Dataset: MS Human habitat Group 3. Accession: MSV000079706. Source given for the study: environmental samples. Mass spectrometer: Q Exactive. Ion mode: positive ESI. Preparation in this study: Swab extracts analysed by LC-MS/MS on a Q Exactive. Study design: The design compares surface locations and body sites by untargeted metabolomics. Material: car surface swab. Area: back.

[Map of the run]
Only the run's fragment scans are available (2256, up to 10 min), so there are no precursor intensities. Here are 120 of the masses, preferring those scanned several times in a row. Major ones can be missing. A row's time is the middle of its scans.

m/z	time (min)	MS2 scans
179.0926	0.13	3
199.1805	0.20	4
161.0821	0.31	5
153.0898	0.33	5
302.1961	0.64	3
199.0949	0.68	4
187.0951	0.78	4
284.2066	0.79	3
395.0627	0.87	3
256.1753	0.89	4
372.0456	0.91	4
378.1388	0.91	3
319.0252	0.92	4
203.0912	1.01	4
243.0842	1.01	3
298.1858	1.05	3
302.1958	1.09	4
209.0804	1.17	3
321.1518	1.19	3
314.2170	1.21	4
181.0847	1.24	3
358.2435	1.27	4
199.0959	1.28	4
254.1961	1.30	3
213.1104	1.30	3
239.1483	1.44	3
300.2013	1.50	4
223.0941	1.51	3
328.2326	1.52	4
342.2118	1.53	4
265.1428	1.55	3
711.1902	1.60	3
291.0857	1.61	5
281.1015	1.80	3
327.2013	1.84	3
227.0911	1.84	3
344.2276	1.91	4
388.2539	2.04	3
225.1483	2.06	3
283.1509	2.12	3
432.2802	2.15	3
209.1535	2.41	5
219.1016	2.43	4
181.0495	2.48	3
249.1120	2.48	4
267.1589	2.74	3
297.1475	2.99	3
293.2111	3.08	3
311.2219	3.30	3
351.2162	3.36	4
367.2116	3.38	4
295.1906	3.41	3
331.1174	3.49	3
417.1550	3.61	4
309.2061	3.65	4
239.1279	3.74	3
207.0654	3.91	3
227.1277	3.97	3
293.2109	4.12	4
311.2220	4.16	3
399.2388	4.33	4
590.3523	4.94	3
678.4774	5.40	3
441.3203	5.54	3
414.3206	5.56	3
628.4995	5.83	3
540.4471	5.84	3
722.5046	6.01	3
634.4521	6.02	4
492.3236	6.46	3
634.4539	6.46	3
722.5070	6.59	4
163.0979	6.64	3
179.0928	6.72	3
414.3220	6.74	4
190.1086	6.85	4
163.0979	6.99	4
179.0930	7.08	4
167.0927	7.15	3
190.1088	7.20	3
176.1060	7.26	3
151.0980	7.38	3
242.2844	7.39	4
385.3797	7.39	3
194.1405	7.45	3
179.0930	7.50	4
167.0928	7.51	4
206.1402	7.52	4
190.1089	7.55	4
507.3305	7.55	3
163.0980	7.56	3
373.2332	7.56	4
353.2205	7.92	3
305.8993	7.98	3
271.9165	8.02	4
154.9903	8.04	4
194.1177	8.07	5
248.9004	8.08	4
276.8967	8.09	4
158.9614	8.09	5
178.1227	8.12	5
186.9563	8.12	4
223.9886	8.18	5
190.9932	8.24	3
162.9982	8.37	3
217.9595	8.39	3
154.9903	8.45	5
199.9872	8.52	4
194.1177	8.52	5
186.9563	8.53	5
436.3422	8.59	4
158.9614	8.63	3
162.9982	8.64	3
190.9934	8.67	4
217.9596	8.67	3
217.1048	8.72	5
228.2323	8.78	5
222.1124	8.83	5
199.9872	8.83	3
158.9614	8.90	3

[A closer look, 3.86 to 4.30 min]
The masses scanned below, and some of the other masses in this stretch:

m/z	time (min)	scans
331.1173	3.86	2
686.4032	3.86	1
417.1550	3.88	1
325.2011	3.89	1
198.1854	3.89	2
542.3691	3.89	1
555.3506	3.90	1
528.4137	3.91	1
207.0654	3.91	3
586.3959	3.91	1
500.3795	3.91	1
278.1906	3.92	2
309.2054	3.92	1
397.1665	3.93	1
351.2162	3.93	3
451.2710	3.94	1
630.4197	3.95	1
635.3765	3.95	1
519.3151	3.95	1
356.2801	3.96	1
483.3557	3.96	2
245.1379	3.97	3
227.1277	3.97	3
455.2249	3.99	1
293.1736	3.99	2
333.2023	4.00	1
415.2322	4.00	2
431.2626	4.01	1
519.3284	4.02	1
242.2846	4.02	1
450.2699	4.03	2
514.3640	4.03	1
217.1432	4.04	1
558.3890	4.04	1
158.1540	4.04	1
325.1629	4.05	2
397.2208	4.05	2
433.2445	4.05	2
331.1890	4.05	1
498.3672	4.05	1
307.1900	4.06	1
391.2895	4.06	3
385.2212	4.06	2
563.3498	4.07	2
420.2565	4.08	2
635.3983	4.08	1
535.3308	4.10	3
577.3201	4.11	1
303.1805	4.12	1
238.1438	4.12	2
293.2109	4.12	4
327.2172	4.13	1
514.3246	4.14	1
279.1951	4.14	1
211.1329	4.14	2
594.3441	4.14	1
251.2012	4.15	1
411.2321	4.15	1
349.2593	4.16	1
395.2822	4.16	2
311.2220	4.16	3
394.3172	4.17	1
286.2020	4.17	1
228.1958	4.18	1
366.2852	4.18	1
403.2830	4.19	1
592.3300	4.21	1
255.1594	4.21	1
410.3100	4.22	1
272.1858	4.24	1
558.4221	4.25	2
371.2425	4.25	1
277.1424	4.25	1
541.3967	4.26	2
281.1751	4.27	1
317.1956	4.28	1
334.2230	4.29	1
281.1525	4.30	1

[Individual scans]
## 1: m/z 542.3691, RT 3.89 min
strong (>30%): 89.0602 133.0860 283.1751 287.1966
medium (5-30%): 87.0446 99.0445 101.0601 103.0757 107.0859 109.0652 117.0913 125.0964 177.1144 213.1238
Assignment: Ion formula probably C29H52NO8+. Estimated probability 0.60.
Assigned peaks: 87.0446 C4H7O2+; 99.0445 C5H7O2+; 101.0601 C5H9O2+; 103.0757 C5H11O2+; 107.0859 C8H11+; 109.0652 C7H9O+; 117.0913 C6H13O2+; 125.0964 C8H13O+; 283.1751 C12H27O7+

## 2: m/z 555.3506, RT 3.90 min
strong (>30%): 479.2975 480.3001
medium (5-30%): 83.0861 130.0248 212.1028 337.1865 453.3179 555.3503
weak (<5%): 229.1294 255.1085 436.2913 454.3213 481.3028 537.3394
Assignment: Ion formula probably C26H47N6O7+. The call may need more than this one scan. Estimated probability 0.58.
Assigned peaks: 83.0861 C6H11+; 130.0248 C3H4N3O3+; 212.1028 C9H14N3O3+; 337.1865 C16H25N4O4+; 436.2913 C22H38N5O4+; 453.3179 C22H41N6O4+; 479.2975 C23H39N6O5+; 555.3503 C26H47N6O7+ (precursor)

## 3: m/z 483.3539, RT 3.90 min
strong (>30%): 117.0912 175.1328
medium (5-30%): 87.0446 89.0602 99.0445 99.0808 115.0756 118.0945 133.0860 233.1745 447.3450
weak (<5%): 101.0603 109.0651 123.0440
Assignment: Tentatively PPG (8), CC(O)COC(C)COC(C)COC(C)COC(C)COC(C)COC(C)COC(C)CO (C24H50O9, [M+H]+). A better scan would help confirm this. Estimated probability 0.54.
Assigned peaks: 87.0446 C4H7O2+; 89.0602 C4H9O2+; 99.0445 C5H7O2+; 99.0808 C6H11O+; 115.0756 C6H11O2+; 117.0912 C6H13O2+; 123.0440 C7H7O2+; 175.1328 C9H19O3+; 233.1745 C12H25O4+
Possible structures for C24H50O9 [M+H]+ (probability): PPG (8), CC(O)COC(C)COC(C)COC(C)COC(C)COC(C)COC(C)COC(C)CO: 54%; not listed: 46%

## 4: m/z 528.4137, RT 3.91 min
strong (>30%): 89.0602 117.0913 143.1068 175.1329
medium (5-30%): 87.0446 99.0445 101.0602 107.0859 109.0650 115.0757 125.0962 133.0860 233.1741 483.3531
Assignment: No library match. No formula scored well. Fragments with one fitting formula: 143.1068 C8H15O2+, 125.0962 C8H13O+, 117.0913 C6H13O2+, 115.0757 C6H11O2+, 109.0650 C7H9O+, 107.0859 C8H11+, 101.0602 C5H9O2+, 99.0445 C5H7O2+, 89.0602 C4H9O2+, 87.0446 C4H7O2+. Often a marker: 89.0602 (polyethylene glycol unit); isomers are possible.

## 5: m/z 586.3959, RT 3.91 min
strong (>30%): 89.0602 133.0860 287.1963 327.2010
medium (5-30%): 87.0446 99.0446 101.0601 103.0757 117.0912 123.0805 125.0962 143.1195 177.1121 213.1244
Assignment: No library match. No formula scored well. Fragments with one fitting formula: 125.0962 C8H13O+, 123.0805 C8H11O+, 117.0912 C6H13O2+, 103.0757 C5H11O2+, 101.0601 C5H9O2+, 99.0446 C5H7O2+, 89.0602 C4H9O2+, 87.0446 C4H7O2+. Often a marker: 89.0602 (polyethylene glycol unit); isomers are possible.

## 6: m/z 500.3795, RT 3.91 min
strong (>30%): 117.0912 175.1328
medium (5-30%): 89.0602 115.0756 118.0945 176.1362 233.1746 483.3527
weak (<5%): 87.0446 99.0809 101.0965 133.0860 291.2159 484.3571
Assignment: [M+NH4]+ of C24H50O9, probably PPG (8), CC(O)COC(C)COC(C)COC(C)COC(C)COC(C)COC(C)COC(C)CO. Estimated probability 0.76.
Assigned peaks: 89.0602 C4H9O2+; 99.0809 C6H11O+; 115.0756 C6H11O2+; 117.0912 C6H13O2+; 175.1328 C9H19O3+; 233.1746 C12H25O4+; 483.3527 C24H51O9+
Possible structures for C24H50O9 [M+NH4]+ (probability): PPG (8), CC(O)COC(C)COC(C)COC(C)COC(C)COC(C)COC(C)COC(C)CO: 76%; OCCCOCCCOCCCOCCCOCCCOCCCOCCCOCCCO: 5%; CC(O)COC(C)COC(C)COC(C)COCC(C)OCC(C)OCC(C)OCC(C)O: 4%; not listed: 15%

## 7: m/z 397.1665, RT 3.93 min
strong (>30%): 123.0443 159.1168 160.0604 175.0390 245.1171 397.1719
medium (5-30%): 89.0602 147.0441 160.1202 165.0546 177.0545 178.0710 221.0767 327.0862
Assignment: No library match. No formula scored well. Fragments with one fitting formula: 159.1168 C12H15+, 123.0443 C7H7O2+, 89.0602 C4H9O2+. Often a marker: 89.0602 (polyethylene glycol unit); isomers are possible.

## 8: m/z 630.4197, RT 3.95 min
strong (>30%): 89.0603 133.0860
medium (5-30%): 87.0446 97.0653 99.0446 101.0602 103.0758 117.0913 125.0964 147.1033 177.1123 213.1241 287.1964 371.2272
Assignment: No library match. No formula scored well. Fragments with one fitting formula: 125.0964 C8H13O+, 117.0913 C6H13O2+, 103.0758 C5H11O2+, 101.0602 C5H9O2+, 99.0446 C5H7O2+, 97.0653 C6H9O+, 89.0603 C4H9O2+, 87.0446 C4H7O2+. Often a marker: 89.0603 (polyethylene glycol unit); isomers are possible.

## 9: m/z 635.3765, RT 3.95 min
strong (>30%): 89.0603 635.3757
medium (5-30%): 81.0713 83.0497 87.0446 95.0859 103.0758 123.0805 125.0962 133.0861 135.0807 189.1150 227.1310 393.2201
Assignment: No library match. No formula scored well. Fragments with one fitting formula: 125.0962 C8H13O+, 123.0805 C8H11O+, 103.0758 C5H11O2+, 95.0859 C7H11+, 89.0603 C4H9O2+, 87.0446 C4H7O2+, 83.0497 C5H7O+. Often a marker: 89.0603 (polyethylene glycol unit); isomers are possible.

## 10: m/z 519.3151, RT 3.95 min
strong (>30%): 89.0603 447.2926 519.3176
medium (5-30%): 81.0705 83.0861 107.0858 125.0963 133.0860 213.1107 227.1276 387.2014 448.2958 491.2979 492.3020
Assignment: Ion formula probably C24H48NaO10+. This ion alone may not settle the call. Estimated probability 0.57.
Assigned peaks: 81.0705 C6H9+; 83.0861 C6H11+; 89.0603 C4H9O2+; 107.0858 C8H11+; 125.0963 C8H13O+; 213.1107 C9H18NaO4+; 227.1276 C12H19O4+; 447.2926 C21H44NaO8+; 519.3176 C24H48NaO10+ (precursor)

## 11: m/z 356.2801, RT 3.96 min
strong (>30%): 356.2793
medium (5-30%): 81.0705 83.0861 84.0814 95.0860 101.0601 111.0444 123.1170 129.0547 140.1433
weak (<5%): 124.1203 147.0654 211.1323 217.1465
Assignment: Ion formula probably C20H38NO4+. Estimated probability 0.83.
Assigned peaks: 81.0705 C6H9+; 83.0861 C6H11+; 84.0814 C5H10N+; 95.0860 C7H11+; 101.0601 C5H9O2+; 111.0444 C6H7O2+; 123.1170 C9H15+; 129.0547 C6H9O3+; 140.1433 C9H18N+; 147.0654 C6H11O4+; 211.1323 C12H19O3+; 356.2793 C20H38NO4+ (precursor)

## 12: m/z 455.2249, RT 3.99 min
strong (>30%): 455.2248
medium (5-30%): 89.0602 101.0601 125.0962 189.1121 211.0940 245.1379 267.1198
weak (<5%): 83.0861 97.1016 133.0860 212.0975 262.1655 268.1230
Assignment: Ion formula probably C21H36NaO9+.
Assigned peaks: 83.0861 C6H11+; 89.0602 C4H9O2+; 97.1016 C7H13+; 101.0601 C5H9O2+; 125.0962 C8H13O+; 189.1121 C9H17O4+; 211.0940 C9H16NaO4+; 245.1379 C12H21O5+; 267.1198 C12H20NaO5+; 455.2248 C21H36NaO9+ (precursor)

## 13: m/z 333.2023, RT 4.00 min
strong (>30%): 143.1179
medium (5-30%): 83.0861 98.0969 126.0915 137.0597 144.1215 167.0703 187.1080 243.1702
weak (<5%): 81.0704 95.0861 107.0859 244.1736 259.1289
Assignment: Ion formula probably C15H29N2O6+. Estimated probability 0.60.
Assigned peaks: 81.0704 C6H9+; 83.0861 C6H11+; 95.0861 C7H11+; 98.0969 C6H12N+; 126.0915 C7H12NO+; 137.0597 C8H9O2+; 143.1179 C7H15N2O+; 167.0703 C9H11O3+; 187.1080 C8H15N2O3+; 243.1702 C12H23N2O3+; 259.1289 C11H19N2O5+
Possible structures for C15H28N2O6 [M+H]+ (probability): CC(CCCCO)C1(O)OC(=O)NCCCCCCNC(=O)O1: 10%; CNC(CCCCNC(=O)C1CC(O)C(C)C(O)C1O)C(=O)O: 4%; not listed: 86%

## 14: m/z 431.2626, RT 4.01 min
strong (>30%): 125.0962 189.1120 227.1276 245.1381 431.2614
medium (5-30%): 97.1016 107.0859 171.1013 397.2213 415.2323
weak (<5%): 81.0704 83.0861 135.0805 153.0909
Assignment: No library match. Ranked ion formulas (unconfirmed): C22H39O8+ 0.48. Fragments with one fitting formula: 125.0962 C8H13O+, 107.0859 C8H11+, 97.1016 C7H13+, 83.0861 C6H11+, 81.0704 C6H9+.

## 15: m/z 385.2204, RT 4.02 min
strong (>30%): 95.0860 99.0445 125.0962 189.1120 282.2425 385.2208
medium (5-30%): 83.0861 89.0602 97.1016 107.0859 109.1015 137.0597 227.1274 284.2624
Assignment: Ion formula probably C20H33O7+. This ion alone may not settle the call. Estimated probability 0.58.
Assigned peaks: 83.0861 C6H11+; 89.0602 C4H9O2+; 95.0860 C7H11+; 97.1016 C7H13+; 99.0445 C5H7O2+; 107.0859 C8H11+; 109.1015 C8H13+; 125.0962 C8H13O+; 137.0597 C8H9O2+; 189.1120 C9H17O4+; 227.1274 C12H19O4+; 385.2208 C20H33O7+ (precursor)

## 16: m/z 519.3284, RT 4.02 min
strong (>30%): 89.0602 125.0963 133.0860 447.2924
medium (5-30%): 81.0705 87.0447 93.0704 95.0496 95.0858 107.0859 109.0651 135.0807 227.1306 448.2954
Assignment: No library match. No formula scored well. Fragments with one fitting formula: 125.0963 C8H13O+, 109.0651 C7H9O+, 107.0859 C8H11+, 95.0858 C7H11+, 95.0496 C6H7O+, 93.0704 C7H9+, 89.0602 C4H9O2+, 87.0447 C4H7O2+, 81.0705 C6H9+. Often a marker: 89.0602 (polyethylene glycol unit); isomers are possible.

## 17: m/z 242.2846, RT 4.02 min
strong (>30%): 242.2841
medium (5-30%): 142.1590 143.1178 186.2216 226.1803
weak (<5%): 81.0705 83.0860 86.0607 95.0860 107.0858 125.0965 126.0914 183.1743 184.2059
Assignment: Tentatively Tetrabutylammonium, CCCC[N+](CCCC)(CCCC)CCCC (C16H36N, [M]+).

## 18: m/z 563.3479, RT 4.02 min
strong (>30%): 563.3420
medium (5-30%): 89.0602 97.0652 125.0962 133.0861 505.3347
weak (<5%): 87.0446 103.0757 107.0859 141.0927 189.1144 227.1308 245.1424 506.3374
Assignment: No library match. No formula scored well. Fragments with one fitting formula: 125.0962 C8H13O+, 107.0859 C8H11+, 103.0757 C5H11O2+, 97.0652 C6H9O+, 89.0602 C4H9O2+, 87.0446 C4H7O2+. Often a marker: 89.0602 (polyethylene glycol unit); isomers are possible.

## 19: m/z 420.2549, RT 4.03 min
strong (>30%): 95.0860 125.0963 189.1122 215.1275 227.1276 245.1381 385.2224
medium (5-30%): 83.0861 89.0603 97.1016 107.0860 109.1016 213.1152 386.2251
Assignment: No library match. No formula scored well. Fragments with one fitting formula: 125.0963 C8H13O+, 109.1016 C8H13+, 107.0860 C8H11+, 97.1016 C7H13+, 95.0860 C7H11+, 89.0603 C4H9O2+, 83.0861 C6H11+. Often a marker: 89.0603 (polyethylene glycol unit); isomers are possible.

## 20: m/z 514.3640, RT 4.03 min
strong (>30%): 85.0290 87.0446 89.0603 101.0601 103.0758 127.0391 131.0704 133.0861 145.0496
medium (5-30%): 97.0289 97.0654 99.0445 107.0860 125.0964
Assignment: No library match. No formula scored well. Fragments with one fitting formula: 131.0704 C6H11O3+, 127.0391 C6H7O3+, 125.0964 C8H13O+, 107.0860 C8H11+, 103.0758 C5H11O2+, 101.0601 C5H9O2+, 99.0445 C5H7O2+, 97.0654 C6H9O+, 97.0289 C5H5O2+, 89.0603 C4H9O2+, 87.0446 C4H7O2+, 85.0290 C4H5O2+. Often a marker: 89.0603 (polyethylene glycol unit); isomers are possible.

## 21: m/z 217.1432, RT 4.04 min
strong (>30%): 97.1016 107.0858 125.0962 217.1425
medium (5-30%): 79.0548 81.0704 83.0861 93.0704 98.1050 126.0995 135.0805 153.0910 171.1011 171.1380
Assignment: Tentatively azelaic acid monoethyl ester, CCOC(=O)CCCCCCCC(=O)O (C11H20O4, [M+H]+). Estimated probability 0.55.
Assigned peaks: 79.0548 C6H7+; 81.0704 C6H9+; 83.0861 C6H11+; 93.0704 C7H9+; 97.1016 C7H13+; 107.0858 C8H11+; 125.0962 C8H13O+; 153.0910 C9H13O2+; 171.1011 C9H15O3+; 171.1380 C10H19O2+; 217.1425 C11H21O4+ (precursor)
Possible structures for C11H20O4 [M+H]+ (probability): azelaic acid monoethyl ester, CCOC(=O)CCCCCCCC(=O)O: 55%; Undecanedioic acid, O=C(O)CCCCCCCCCC(=O)O: 3%; not listed: 42%

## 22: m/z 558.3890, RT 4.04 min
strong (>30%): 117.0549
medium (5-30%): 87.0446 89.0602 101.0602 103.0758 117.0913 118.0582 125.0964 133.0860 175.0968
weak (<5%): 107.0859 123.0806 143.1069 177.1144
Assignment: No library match. No formula scored well. Fragments with one fitting formula: 125.0964 C8H13O+, 117.0913 C6H13O2+, 117.0549 C5H9O3+, 103.0758 C5H11O2+, 101.0602 C5H9O2+, 89.0602 C4H9O2+, 87.0446 C4H7O2+. Often a marker: 89.0602 (polyethylene glycol unit); isomers are possible.

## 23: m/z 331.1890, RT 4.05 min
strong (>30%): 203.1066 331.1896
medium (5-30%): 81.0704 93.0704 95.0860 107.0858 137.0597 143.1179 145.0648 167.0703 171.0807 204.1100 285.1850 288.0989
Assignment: Tentatively 15-Hydroxy-7-oxodehydroabietic acid, CC(C)(O)c1ccc2c(c1)C(=O)CC1C(C)(C(=O)O)CCCC21C or a related isomer (C20H26O4, [M+H]+). Estimated probability 0.53.
Assigned peaks: 81.0704 C6H9+; 93.0704 C7H9+; 95.0860 C7H11+; 107.0858 C8H11+; 137.0597 C8H9O2+; 145.0648 C10H9O+; 167.0703 C9H11O3+; 171.0807 C12H11O+; 203.1066 C13H15O2+; 285.1850 C19H25O2+; 331.1896 C20H27O4+ (precursor)
Possible structures for C20H26O4 [M+H]+ (probability): 15-Hydroxy-7-oxodehydroabietic acid, CC(C)(O)c1ccc2c(c1)C(=O)CC1C(C)(C(=O)O)CCCC21C: 20%; not listed: 80%

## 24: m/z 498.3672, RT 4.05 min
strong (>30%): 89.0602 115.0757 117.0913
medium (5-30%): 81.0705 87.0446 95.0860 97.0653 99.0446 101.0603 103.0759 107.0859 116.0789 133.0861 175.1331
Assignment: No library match. No formula scored well. Fragments with one fitting formula: 117.0913 C6H13O2+, 115.0757 C6H11O2+, 107.0859 C8H11+, 103.0759 C5H11O2+, 101.0603 C5H9O2+, 99.0446 C5H7O2+, 97.0653 C6H9O+, 95.0860 C7H11+, 89.0602 C4H9O2+, 87.0446 C4H7O2+, 81.0705 C6H9+. Often a marker: 89.0602 (polyethylene glycol unit); isomers are possible.

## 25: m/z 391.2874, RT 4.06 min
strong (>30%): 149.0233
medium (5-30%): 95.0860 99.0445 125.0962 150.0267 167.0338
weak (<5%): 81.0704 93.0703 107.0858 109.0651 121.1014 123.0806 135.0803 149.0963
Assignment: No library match. Ranked ion formulas (unconfirmed): C21H43O4S+ 0.36. Fragments with one fitting formula: 125.0962 C8H13O+, 99.0445 C5H7O2+, 95.0860 C7H11+.

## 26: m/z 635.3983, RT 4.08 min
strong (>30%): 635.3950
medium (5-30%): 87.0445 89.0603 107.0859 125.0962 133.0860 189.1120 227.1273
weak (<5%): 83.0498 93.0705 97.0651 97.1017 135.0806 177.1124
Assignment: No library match. Ranked ion formulas (unconfirmed): C32H59O12+ 0.35. Fragments with one fitting formula: 125.0962 C8H13O+, 107.0859 C8H11+, 97.1017 C7H13+, 97.0651 C6H9O+, 93.0705 C7H9+, 89.0603 C4H9O2+, 87.0445 C4H7O2+, 83.0498 C5H7O+. Often a marker: 89.0603 (polyethylene glycol unit); isomers are possible.

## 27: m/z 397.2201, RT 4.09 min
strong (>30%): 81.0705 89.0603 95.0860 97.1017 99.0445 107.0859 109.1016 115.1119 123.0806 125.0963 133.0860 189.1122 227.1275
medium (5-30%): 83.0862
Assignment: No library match. Ranked ion formulas (unconfirmed): C19H34NaO7+ 0.14. Fragments with one fitting formula: 125.0963 C8H13O+, 123.0806 C8H11O+, 115.1119 C7H15O+, 109.1016 C8H13+, 107.0859 C8H11+, 99.0445 C5H7O2+, 97.1017 C7H13+, 95.0860 C7H11+, 89.0603 C4H9O2+, 83.0862 C6H11+, 81.0705 C6H9+. Often a marker: 89.0603 (polyethylene glycol unit); isomers are possible.

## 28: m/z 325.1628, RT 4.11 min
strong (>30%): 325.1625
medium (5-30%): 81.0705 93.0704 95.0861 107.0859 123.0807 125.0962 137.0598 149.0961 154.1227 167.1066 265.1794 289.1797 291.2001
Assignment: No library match. No formula scored well. Fragments with one fitting formula: 154.1227 C9H16NO+, 149.0961 C10H13O+, 125.0962 C8H13O+, 123.0807 C8H11O+, 107.0859 C8H11+, 95.0861 C7H11+, 93.0704 C7H9+, 81.0705 C6H9+.

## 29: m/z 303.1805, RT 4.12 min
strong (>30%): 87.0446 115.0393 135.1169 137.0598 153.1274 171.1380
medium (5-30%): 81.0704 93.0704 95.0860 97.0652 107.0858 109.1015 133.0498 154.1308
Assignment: Ion C15H27O6+, likely [M+H]+ of C15H26O6; structure open. Estimated probability 0.79.
Assigned peaks: 81.0704 C6H9+; 87.0446 C4H7O2+; 93.0704 C7H9+; 95.0860 C7H11+; 97.0652 C6H9O+; 107.0858 C8H11+; 109.1015 C8H13+; 115.0393 C5H7O3+; 133.0498 C5H9O4+; 135.1169 C10H15+; 137.0598 C8H9O2+; 153.1274 C10H17O+; 171.1380 C10H19O2+

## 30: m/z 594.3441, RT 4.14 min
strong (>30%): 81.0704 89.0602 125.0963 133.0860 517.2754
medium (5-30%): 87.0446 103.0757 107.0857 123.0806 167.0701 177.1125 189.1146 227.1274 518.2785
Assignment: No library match. No formula scored well. Fragments with one fitting formula: 125.0963 C8H13O+, 123.0806 C8H11O+, 107.0857 C8H11+, 103.0757 C5H11O2+, 89.0602 C4H9O2+, 87.0446 C4H7O2+, 81.0704 C6H9+. Often a marker: 89.0602 (polyethylene glycol unit); isomers are possible.

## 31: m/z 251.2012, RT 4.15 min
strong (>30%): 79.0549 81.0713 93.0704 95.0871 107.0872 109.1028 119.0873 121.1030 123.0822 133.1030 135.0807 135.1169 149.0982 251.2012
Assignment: Ion formula probably C16H27O2+. May be an in-source fragment. Some main peaks are unassigned, so the spectrum may be mixed.

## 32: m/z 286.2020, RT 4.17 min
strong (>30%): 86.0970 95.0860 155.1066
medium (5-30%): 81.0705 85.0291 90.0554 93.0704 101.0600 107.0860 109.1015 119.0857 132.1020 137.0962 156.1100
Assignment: Ion formula C15H28NO4+; adduct and structure open. Estimated probability 1.00.
Assigned peaks: 81.0705 C6H9+; 85.0291 C4H5O2+; 86.0970 C5H12N+; 90.0554 C3H8NO2+; 93.0704 C7H9+; 95.0860 C7H11+; 101.0600 C5H9O2+; 107.0860 C8H11+; 109.1015 C8H13+; 119.0857 C9H11+; 132.1020 C6H14NO2+; 137.0962 C9H13O+; 155.1066 C9H15O2+

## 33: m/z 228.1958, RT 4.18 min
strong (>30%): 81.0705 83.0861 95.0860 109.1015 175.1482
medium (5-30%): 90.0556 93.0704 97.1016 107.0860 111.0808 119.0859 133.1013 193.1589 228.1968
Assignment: Ion formula C13H26NO2+; adduct and structure open. Estimated probability 1.00. Class: Fatty Acyls.
Assigned peaks: 81.0705 C6H9+; 83.0861 C6H11+; 90.0556 C3H8NO2+; 93.0704 C7H9+; 95.0860 C7H11+; 97.1016 C7H13+; 107.0860 C8H11+; 109.1015 C8H13+; 111.0808 C7H11O+; 119.0859 C9H11+; 175.1482 C13H19+; 193.1589 C13H21O+; 228.1968 C13H26NO2+ (precursor)

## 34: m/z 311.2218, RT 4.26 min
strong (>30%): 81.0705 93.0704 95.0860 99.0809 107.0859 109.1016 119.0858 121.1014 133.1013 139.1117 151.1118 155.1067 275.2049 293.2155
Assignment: Ion formula C18H31O4+; adduct and structure open. Estimated probability 1.00.
Assigned peaks: 81.0705 C6H9+; 93.0704 C7H9+; 95.0860 C7H11+; 99.0809 C6H11O+; 107.0859 C8H11+; 109.1016 C8H13+; 119.0858 C9H11+; 121.1014 C9H13+; 139.1117 C9H15O+; 151.1118 C10H15O+; 155.1067 C9H15O2+

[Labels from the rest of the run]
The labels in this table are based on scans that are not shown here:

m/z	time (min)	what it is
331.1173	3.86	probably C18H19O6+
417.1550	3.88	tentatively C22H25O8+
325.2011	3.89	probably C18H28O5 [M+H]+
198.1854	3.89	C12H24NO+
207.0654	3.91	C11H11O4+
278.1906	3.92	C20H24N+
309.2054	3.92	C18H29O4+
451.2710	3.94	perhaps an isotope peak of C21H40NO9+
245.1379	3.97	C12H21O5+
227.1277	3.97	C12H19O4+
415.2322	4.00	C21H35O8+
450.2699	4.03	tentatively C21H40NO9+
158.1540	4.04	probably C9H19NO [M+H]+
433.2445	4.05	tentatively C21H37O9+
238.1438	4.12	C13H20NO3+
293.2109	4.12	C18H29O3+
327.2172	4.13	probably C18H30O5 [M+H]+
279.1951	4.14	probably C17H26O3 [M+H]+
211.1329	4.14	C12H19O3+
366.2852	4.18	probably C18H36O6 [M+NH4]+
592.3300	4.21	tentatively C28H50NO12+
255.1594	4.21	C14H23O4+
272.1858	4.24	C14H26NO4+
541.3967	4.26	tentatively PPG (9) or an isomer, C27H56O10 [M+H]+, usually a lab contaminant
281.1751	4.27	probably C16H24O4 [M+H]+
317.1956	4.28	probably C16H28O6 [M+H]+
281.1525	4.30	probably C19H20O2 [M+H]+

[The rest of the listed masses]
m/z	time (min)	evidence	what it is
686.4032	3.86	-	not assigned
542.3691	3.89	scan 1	tentatively C29H52NO8+
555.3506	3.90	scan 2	tentatively C26H47N6O7+
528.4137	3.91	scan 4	not assigned
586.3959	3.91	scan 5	not assigned
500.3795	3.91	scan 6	likely PPG (8), C24H50O9 [M+NH4]+, usually a lab contaminant
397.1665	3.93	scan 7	not assigned
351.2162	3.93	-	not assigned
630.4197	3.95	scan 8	not assigned
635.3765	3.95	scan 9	not assigned
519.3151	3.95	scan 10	tentatively C24H48NaO10+
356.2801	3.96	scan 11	tentatively C20H38NO4+
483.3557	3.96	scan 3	tentatively PPG (8), C24H50O9 [M+H]+, usually a lab contaminant
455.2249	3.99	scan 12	tentatively C21H36NaO9+
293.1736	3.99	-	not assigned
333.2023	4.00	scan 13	tentatively C15H29N2O6+
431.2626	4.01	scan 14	not assigned
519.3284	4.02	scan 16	not assigned
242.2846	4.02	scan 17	tentatively Tetrabutylammonium, C16H36N [M]+, usually a lab contaminant
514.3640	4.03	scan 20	not assigned
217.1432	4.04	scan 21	tentatively azelaic acid monoethyl ester, C11H20O4 [M+H]+
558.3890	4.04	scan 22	not assigned
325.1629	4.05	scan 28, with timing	probably [M+Na]+ of the molecule that gives 303.1805 (C15H26O6)
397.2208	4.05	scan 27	not assigned
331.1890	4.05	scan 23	tentatively 15-Hydroxy-7-oxodehydroabietic acid or an isomer, C20H26O4 [M+H]+
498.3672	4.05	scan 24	not assigned
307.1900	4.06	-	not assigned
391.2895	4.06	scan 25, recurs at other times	not assigned (perhaps background, or a peak's tail)
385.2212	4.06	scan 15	tentatively C20H33O7+
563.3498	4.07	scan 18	not assigned
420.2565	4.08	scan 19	not assigned
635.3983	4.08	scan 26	not assigned
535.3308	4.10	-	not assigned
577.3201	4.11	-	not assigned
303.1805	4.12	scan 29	probably C15H26O6 [M+H]+
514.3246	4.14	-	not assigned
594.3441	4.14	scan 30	not assigned
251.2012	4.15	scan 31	tentatively C16H27O2+ (the spectrum may be mixed)
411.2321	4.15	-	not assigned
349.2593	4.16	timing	probably [M+H]+ of the molecule that gives 366.2852 (C18H36O6)
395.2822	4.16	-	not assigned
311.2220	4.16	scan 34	C18H31O4+
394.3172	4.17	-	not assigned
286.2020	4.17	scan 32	C15H28NO4+
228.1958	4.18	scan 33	C13H26NO2+
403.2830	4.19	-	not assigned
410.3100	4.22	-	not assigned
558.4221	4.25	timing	probably [M+NH4]+ of the molecule that gives 541.3967 (tentatively PPG (9) or an isomer), usually a lab contaminant
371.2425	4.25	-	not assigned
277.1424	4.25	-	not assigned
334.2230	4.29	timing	probably [M+NH4]+ of the molecule that gives 317.1956 (C16H28O6)

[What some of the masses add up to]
- At 4.12 min, 2 masses probably come from one molecule, C15H26O6: 303.1805 [M+H]+ and 325.1629 [M+Na]+.
- At 4.18 min, 2 masses probably come from one molecule, C18H36O6: 366.2852 [M+NH4]+ and 349.2593 [M+H]+.
- At 4.26 min, 2 masses probably come from one molecule, tentatively PPG (9) or an isomer (C27H56O10), usually a lab contaminant: 541.3967 [M+H]+ and 558.4221 [M+NH4]+.
- At 4.28 min, 2 masses probably come from one molecule, C16H28O6: 317.1956 [M+H]+ and 334.2230 [M+NH4]+.